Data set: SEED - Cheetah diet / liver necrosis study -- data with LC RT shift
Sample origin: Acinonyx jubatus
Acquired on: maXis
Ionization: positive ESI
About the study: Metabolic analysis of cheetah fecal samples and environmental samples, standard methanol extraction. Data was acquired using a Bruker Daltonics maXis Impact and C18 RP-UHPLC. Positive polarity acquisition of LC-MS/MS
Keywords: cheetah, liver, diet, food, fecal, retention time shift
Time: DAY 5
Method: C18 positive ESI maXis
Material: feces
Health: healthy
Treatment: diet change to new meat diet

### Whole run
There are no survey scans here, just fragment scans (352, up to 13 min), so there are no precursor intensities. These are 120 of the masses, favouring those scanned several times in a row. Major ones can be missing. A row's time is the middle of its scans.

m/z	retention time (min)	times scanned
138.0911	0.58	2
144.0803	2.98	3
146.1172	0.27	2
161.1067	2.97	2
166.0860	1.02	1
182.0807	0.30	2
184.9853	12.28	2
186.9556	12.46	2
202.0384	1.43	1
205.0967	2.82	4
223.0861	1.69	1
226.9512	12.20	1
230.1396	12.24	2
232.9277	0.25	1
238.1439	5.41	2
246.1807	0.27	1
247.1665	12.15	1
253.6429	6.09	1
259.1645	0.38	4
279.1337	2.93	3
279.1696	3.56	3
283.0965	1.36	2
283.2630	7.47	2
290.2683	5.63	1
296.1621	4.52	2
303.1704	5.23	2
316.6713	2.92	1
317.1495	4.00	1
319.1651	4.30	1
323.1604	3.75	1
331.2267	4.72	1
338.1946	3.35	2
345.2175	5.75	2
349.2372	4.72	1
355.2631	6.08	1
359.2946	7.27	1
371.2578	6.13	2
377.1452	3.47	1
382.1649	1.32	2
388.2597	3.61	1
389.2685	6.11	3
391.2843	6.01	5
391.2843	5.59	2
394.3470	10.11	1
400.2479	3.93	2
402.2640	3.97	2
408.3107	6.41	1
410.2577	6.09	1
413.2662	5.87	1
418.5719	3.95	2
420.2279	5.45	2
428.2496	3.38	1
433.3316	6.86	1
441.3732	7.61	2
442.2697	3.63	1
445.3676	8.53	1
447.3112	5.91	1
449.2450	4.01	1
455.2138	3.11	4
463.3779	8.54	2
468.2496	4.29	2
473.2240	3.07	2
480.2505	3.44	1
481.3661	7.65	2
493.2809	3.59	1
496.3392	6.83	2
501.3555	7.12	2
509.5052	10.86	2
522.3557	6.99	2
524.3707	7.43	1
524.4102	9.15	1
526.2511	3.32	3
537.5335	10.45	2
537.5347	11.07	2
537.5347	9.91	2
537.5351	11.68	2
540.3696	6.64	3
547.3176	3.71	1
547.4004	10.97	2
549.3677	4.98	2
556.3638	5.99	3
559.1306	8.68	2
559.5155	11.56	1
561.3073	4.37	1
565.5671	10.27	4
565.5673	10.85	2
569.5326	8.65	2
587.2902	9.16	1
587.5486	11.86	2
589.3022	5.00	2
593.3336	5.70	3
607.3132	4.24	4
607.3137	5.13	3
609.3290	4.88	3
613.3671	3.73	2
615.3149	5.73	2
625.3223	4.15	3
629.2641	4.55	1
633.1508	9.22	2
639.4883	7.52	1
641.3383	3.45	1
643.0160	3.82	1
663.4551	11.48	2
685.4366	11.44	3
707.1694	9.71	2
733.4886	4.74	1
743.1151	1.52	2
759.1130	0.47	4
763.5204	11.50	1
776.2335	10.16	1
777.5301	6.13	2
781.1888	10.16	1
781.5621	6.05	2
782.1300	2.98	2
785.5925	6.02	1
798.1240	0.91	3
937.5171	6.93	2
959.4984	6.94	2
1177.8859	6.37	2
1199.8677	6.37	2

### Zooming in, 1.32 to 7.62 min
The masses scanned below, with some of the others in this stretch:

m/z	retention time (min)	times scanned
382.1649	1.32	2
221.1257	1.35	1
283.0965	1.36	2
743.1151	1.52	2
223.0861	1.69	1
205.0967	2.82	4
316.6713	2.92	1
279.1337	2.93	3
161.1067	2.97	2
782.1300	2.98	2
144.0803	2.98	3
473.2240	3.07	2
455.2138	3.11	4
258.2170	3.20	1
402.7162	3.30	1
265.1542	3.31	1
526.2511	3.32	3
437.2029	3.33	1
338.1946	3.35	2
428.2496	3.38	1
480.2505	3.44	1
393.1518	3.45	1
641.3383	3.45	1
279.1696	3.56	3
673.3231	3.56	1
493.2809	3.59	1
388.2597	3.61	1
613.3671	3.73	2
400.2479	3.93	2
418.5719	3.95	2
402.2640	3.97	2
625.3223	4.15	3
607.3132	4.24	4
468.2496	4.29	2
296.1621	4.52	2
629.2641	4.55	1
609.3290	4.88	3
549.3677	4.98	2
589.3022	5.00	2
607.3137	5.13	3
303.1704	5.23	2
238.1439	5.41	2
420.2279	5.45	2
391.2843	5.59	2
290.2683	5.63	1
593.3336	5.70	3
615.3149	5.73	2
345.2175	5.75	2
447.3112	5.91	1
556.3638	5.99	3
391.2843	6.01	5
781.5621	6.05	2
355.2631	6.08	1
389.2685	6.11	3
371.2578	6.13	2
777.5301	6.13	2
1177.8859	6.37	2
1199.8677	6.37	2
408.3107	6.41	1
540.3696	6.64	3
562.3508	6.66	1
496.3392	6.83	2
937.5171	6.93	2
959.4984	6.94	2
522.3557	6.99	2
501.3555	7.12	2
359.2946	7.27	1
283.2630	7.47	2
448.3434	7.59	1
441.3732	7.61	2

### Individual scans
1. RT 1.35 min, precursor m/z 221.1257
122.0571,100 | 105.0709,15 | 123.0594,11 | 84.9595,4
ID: Ion formula C10H18N2NaO2+; adduct and structure open.
Fragment ions:
  122.0571 C5H9NNaO+

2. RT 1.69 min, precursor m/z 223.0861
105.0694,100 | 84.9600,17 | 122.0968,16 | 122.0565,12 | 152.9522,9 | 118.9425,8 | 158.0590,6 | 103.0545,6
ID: Tentative composition C14H11N2O+.

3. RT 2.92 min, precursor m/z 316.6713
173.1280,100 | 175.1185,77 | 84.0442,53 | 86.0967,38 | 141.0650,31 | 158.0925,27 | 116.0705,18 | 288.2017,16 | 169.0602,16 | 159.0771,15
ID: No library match. Formula: undetermined. Small ions: 116.0705 C5H10NO2+, 86.0967 C5H12N+, 84.0442 C4H6NO+. Commonly read as 86.0967 (leucine or isoleucine immonium), 84.0442 (glutamate or glutamine fragment), though other structures fit.

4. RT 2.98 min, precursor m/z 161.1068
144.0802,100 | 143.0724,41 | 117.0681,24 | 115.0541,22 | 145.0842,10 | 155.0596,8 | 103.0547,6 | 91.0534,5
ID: [M+H]+ of C10H12N2, probably Tryptamine, NCCc1c[nH]c2ccccc12.
Ranked candidates for C10H12N2 [M+H]+:
  Tryptamine, NCCc1c[nH]c2ccccc12, p=83%
  none of these, p=17%
Fragment ions:
  144.0802 C10H10N+
  143.0724 C10H9N+•
  115.0541 C9H7+
  103.0547 C8H7+
  91.0534 C7H7+

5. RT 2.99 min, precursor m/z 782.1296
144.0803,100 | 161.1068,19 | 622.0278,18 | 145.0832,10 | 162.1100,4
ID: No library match. Formula: undetermined. Small ions: 161.1068 C10H13N2+, 144.0803 C10H10N+.

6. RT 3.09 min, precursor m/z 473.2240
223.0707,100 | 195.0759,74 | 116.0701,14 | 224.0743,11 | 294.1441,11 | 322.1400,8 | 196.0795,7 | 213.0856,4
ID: Tentative composition C20H33N4O9+. Another ion of the same compound would help confirm this.
Fragment ions:
  294.1441 C14H20N3O4+
  223.0707 C10H11N2O4+
  213.0856 C9H13N2O4+
  195.0759 C9H11N2O3+
  116.0701 C5H10NO2+

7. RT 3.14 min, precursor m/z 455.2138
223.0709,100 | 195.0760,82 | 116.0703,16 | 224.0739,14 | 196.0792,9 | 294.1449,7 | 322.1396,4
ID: Tentative composition C20H31N4O8+. Another ion of the same compound would help confirm this.
Fragment ions:
  322.1396 C15H20N3O5+
  294.1449 C14H20N3O4+
  223.0709 C10H11N2O4+
  195.0760 C9H11N2O3+
  116.0703 C5H10NO2+

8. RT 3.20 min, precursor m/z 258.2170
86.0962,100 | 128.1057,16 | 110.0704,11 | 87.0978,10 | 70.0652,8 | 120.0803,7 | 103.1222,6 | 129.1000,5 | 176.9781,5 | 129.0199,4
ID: Likely formula C13H27N3O2 ([M+H]+, ion C13H28N3O2+). Class: Carboxylic acids and derivatives.
Ranked candidates for C13H27N3O2 [M+H]+:
  CC(=O)NC(CC(C)C)C(=O)NCCCCCN (in silico), p=10%
  CCC(C)C(NC(C)=O)C(=O)NCCCCCN (in silico), p=8%
  none of these, p=82%
Fragment ions:
  128.1057 C7H14NO+
  120.0803 C8H10N+
  110.0704 C5H8N3+
  103.1222 C5H15N2+
  86.0962 C5H12N+
  70.0652 C4H8N+

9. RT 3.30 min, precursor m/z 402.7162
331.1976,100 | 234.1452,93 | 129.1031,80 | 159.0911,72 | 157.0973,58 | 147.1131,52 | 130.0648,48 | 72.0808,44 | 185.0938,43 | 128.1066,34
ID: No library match. Formula: undetermined. Small ions: 159.0911 C10H11N2+, 130.0648 C9H8N+, 128.1066 C7H14NO+, 72.0808 C4H10N+. Commonly read as 159.0911 (tryptophan immonium), 130.0648 (indole methylene), though other structures fit.

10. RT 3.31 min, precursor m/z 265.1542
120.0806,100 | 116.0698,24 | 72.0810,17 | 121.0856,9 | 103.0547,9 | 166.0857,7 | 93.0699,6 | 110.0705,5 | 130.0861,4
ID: [M+H]+ of C14H20N2O3; probably Phenylalanylvaline, CC(C)C(NC(=O)C(N)Cc1ccccc1)C(=O)O or a near isomer. Class: Carboxylic acids and derivatives.
Fragment ions:
  166.0857 C9H12NO2+
  130.0861 C6H12NO2+
  120.0806 C8H10N+
  116.0698 C5H10NO2+
  103.0547 C8H7+
  93.0699 C7H9+
  72.0810 C4H10N+

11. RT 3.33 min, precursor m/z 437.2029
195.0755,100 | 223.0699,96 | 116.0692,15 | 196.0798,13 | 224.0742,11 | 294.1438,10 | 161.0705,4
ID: Tentative composition C20H29N4O7+.
Fragment ions:
  294.1438 C14H20N3O4+
  223.0699 C10H11N2O4+
  195.0755 C9H11N2O3+
  161.0705 C9H9N2O+

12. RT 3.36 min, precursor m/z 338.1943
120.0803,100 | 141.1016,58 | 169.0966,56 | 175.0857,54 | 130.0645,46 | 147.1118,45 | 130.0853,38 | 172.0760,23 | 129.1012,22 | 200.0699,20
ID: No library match. Formula: undetermined. Small ions: 147.1118 C6H15N2O2+, 141.1016 C7H13N2O+, 130.0645 C9H8N+, 120.0803 C8H10N+. Commonly read as 130.0645 (indole methylene), 120.0803 (phenylalanine immonium), though other structures fit.

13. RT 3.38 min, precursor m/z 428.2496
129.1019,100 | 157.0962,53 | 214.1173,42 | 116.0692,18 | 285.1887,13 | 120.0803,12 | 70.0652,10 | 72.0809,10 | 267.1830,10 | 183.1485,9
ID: [M+H]+ of C19H33N5O6; a weak lead is CC(C)C(NC(=O)CN)C(=O)NCC(=O)NC(C(=O)N1CCCC1C(=O)O)C(C)C or something close to it. Class: Polypeptides.
Fragment ions:
  214.1173 C9H16N3O3+
  183.1485 C10H19N2O+
  157.0962 C7H13N2O2+
  129.1019 C6H13N2O+
  120.0803 C8H10N+
  72.0809 C4H10N+
  70.0652 C4H8N+

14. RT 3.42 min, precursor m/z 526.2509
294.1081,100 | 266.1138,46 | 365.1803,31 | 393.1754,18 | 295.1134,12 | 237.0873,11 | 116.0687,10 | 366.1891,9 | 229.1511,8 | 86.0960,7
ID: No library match. Formula: undetermined. Small ions: 86.0960 C5H12N+.

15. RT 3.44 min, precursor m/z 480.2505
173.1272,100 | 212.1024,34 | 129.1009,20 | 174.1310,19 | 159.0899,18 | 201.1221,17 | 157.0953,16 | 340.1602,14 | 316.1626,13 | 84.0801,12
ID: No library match. Formula: undetermined. Small ions: 84.0801 C5H10N+.

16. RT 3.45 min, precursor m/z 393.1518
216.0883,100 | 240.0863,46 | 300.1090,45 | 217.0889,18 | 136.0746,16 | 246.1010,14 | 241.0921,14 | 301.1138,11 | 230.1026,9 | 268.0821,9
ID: [M+H]+ of C16H20N6O6; best candidate, uncertain: COC(=O)NC(C(=O)OC)C(O)Cc1c(C)nc2n(C)c3nc[nH]c3c(=O)n12.
Ranked candidates for C16H20N6O6 [M+H]+:
  COC(=O)NC(C(=O)OC)C(O)Cc1c(C)nc2n(C)c3nc[nH]c3c(=O)n12, p=63%
  COC(=O)NC(CC(O)c1c(C)nc2n(C)c3nc[nH]c3c(=O)n12)C(=O)OC (in silico), p=3%
  none of these, p=34%
Fragment ions:
  300.1090 C14H14N5O3+
  268.0821 C13H10N5O2+
  136.0746 C8H10NO+

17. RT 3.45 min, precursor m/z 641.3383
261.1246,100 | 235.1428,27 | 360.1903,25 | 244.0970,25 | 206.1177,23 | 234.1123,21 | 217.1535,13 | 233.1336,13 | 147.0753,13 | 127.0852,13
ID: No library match. Formula: undetermined. Small ions: 147.0753 C5H11N2O3+.

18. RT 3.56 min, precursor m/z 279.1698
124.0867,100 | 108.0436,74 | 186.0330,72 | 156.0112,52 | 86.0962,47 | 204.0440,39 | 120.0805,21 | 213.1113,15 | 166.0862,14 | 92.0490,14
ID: Tentative composition C15H23N2O3+. Some main peaks are unassigned, so the spectrum may be mixed.

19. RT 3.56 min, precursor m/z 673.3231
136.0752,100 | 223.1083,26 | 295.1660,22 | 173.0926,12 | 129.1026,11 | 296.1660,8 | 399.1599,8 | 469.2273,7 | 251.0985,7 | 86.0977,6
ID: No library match. Formula: undetermined. Small ions: 136.0752 C8H10NO+. Commonly read as 136.0752 (tyrosine immonium), though other structures fit.

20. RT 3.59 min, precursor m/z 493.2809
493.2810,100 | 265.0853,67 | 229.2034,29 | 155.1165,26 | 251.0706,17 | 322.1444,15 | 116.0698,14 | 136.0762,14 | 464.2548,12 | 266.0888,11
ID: Likely formula C28H36N4O4 ([M+H]+, ion C28H37N4O4+). A better scan would help confirm this.
Ranked candidates for C28H36N4O4 [M+H]+:
  O=C1C2c3cc(ccc3OC2c2ccc(O)cc2)C2CC(O)=NCCCN1CCCCNCCCN2, p=22%
  O=C1CC2NCCCNCCCCN(CCCN1)C(=O)C=Cc1ccc(O)c(c1)Oc1ccc2cc1, p=12%
  O=C1CC2NCCCNCCCCN(CCCN1)C(=O)C1c3c(cccc32)OC1c1ccc(O)cc1, p=12%
  none of these, p=54%
Fragment ions:
  493.2810 precursor
  464.2548 C27H34N3O4+
  265.0853 C17H13O3+
  251.0706 C16H11O3+
  155.1165 C8H15N2O+
  136.0762 C8H10NO+
  116.0698 C5H10NO2+

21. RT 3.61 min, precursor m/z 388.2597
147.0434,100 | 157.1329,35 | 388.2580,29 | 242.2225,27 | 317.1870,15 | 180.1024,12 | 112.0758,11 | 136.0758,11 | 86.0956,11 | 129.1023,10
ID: Tentative composition C22H34N3O3+.
Fragment ions:
  388.2580 precursor
  242.2225 C13H28N3O+
  157.1329 C8H17N2O+
  147.0434 C9H7O2+
  136.0758 C8H10NO+
  129.1023 C6H13N2O+
  112.0758 C6H10NO+
  86.0956 C5H12N+

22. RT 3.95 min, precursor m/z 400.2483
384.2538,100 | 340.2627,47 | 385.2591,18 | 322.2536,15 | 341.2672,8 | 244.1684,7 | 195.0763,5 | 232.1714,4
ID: Formula C24H33NO4 ([M+H]+), rings plus double bonds: 9. No structure assigned.
Fragment ions:
  244.1684 C16H22NO+

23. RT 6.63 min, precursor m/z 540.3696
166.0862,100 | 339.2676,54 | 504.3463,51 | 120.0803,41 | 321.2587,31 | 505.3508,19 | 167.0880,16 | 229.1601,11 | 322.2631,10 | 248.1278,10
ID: Putatively Phe-DCA (C33H49NO5, [M+H]+): CC(CCC(=O)NC(Cc1ccccc1)C(=O)O)C1CCC2C3CCC4CC(O)CCC4(C)C3CC(O)C12C Could also be Phenylalanine conjugated chenodeoxycholic acid (CC(CCC(=O)NC(Cc1ccccc1)C(=O)O)C1CCC2C3C(O)CC4CC(O)CCC4(C)C3CCC12C).
Fragment ions:
  504.3463 C33H46NO3+
  339.2676 C24H35O+
  248.1278 C14H18NO3+
  166.0862 C9H12NO2+
  120.0803 C8H10N+

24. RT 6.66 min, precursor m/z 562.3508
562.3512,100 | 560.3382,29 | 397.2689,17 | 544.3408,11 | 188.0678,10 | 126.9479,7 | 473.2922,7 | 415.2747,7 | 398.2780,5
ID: Comes out with scan 23, and together they fit one molecule, C33H49NO5, as [M+H]+ there and [M+Na]+ here. That would make the ion C33H49NNaO5+.

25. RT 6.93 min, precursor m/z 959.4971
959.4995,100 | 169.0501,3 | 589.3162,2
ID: Ion formula C49H76NaO17+; adduct and structure open. Another ion of the same compound would help confirm this.

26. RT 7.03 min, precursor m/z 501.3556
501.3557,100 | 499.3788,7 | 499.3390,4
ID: Tentative composition C29H50NaO5+. A better scan would help confirm this.

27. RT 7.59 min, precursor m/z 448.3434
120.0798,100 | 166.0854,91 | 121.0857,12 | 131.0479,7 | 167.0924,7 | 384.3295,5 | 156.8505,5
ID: Ion formula C27H46NO4+; adduct and structure open. Class: Carboxylic acids and derivatives.
Fragment ions:
  166.0854 C9H12NO2+
  131.0479 C9H7O+
  120.0798 C8H10N+

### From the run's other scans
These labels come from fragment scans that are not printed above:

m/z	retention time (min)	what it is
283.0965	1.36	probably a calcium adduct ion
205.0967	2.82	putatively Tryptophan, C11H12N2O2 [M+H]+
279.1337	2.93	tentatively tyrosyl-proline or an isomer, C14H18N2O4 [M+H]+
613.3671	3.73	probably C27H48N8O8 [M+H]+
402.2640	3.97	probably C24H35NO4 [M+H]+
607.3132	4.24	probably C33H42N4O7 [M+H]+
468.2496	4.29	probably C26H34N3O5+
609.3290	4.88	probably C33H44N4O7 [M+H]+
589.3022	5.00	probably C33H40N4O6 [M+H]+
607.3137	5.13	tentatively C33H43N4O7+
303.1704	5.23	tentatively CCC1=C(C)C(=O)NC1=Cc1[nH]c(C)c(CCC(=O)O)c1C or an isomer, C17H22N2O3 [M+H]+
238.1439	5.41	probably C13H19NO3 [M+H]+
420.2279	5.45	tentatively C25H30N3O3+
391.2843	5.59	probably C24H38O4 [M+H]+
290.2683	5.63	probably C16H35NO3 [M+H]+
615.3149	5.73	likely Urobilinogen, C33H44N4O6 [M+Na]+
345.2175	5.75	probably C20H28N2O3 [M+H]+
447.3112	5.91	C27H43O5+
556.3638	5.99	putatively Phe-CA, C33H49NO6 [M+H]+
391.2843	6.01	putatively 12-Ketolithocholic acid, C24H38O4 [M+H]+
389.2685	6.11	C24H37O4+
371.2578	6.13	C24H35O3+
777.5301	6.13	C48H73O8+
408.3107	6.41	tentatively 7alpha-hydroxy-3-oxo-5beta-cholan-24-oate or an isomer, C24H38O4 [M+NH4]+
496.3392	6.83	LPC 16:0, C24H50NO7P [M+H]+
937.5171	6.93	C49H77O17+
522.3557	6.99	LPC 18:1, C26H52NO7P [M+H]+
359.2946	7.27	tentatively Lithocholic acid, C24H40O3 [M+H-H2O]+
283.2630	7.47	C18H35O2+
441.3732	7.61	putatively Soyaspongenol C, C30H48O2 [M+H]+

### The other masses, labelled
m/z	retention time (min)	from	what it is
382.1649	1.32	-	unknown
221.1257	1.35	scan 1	C10H18N2NaO2+
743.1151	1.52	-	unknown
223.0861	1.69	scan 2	tentatively C14H11N2O+
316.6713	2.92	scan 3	unknown
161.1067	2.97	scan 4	likely Tryptamine, C10H12N2 [M+H]+
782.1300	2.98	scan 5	unknown
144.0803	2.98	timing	probably [M+H-NH3]+ of the molecule that gives 161.1067 (likely Tryptamine)
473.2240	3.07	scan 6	tentatively C20H33N4O9+
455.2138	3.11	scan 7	tentatively C20H31N4O8+
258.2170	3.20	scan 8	probably C13H27N3O2 [M+H]+
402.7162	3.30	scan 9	unknown
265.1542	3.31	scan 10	likely Phenylalanylvaline or an isomer, C14H20N2O3 [M+H]+
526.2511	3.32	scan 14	unknown
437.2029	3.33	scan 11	tentatively C20H29N4O7+
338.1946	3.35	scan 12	unknown
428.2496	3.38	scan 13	tentatively CC(C)C(NC(=O)CN)C(=O)NCC(=O)NC(C(=O)N1CCCC1C(=O)O)C(C)C or an isomer, C19H33N5O6 [M+H]+
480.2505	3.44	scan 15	unknown
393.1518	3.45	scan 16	tentatively COC(=O)NC(C(=O)OC)C(O)Cc1c(C)nc2n(C)c3nc[nH]c3c(=O)n12, C16H20N6O6 [M+H]+
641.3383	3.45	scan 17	unknown
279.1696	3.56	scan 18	tentatively C15H23N2O3+ (the spectrum may be mixed)
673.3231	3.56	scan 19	unknown
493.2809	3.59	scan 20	probably C28H36N4O4 [M+H]+
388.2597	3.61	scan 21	tentatively C22H34N3O3+
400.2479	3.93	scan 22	probably C24H33NO4 [M+H]+
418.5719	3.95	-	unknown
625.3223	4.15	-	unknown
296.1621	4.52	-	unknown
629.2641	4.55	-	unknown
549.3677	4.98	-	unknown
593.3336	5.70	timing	probably [M+H]+ of the molecule that gives 615.3149 (likely Urobilinogen)
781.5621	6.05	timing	probably [2M+H]+ of the molecule that gives 391.2843 (putatively 12-Ketolithocholic acid)
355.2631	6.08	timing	probably [M+H-2H2O]+ of the molecule that gives 391.2843 (putatively 12-Ketolithocholic acid)
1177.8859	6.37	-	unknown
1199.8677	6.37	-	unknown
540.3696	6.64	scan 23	putatively Phe-DCA or an isomer, C33H49NO5 [M+H]+
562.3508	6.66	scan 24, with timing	probably [M+Na]+ of the molecule that gives 540.3696 (putatively Phe-DCA or an isomer)
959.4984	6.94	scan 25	probably C49H76NaO17+
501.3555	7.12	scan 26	tentatively C29H50NaO5+
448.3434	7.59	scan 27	C27H46NO4+

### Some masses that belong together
- At 2.97 min, 2 masses probably come from one molecule, likely Tryptamine (C10H12N2): 161.1067 [M+H]+ and 144.0803 [M+H-NH3]+.
- At 5.73 min, 2 masses probably come from one molecule, likely Urobilinogen (C33H44N4O6): 615.3149 [M+Na]+ and 593.3336 [M+H]+.
- At 6.01 min, 3 masses probably come from one molecule, putatively 12-Ketolithocholic acid (C24H38O4): 391.2843 [M+H]+, 355.2631 [M+H-2H2O]+ and 781.5621 [2M+H]+.
- At 6.64 min, 2 masses probably come from one molecule, putatively Phe-DCA or an isomer (C33H49NO5): 540.3696 [M+H]+ and 562.3508 [M+Na]+.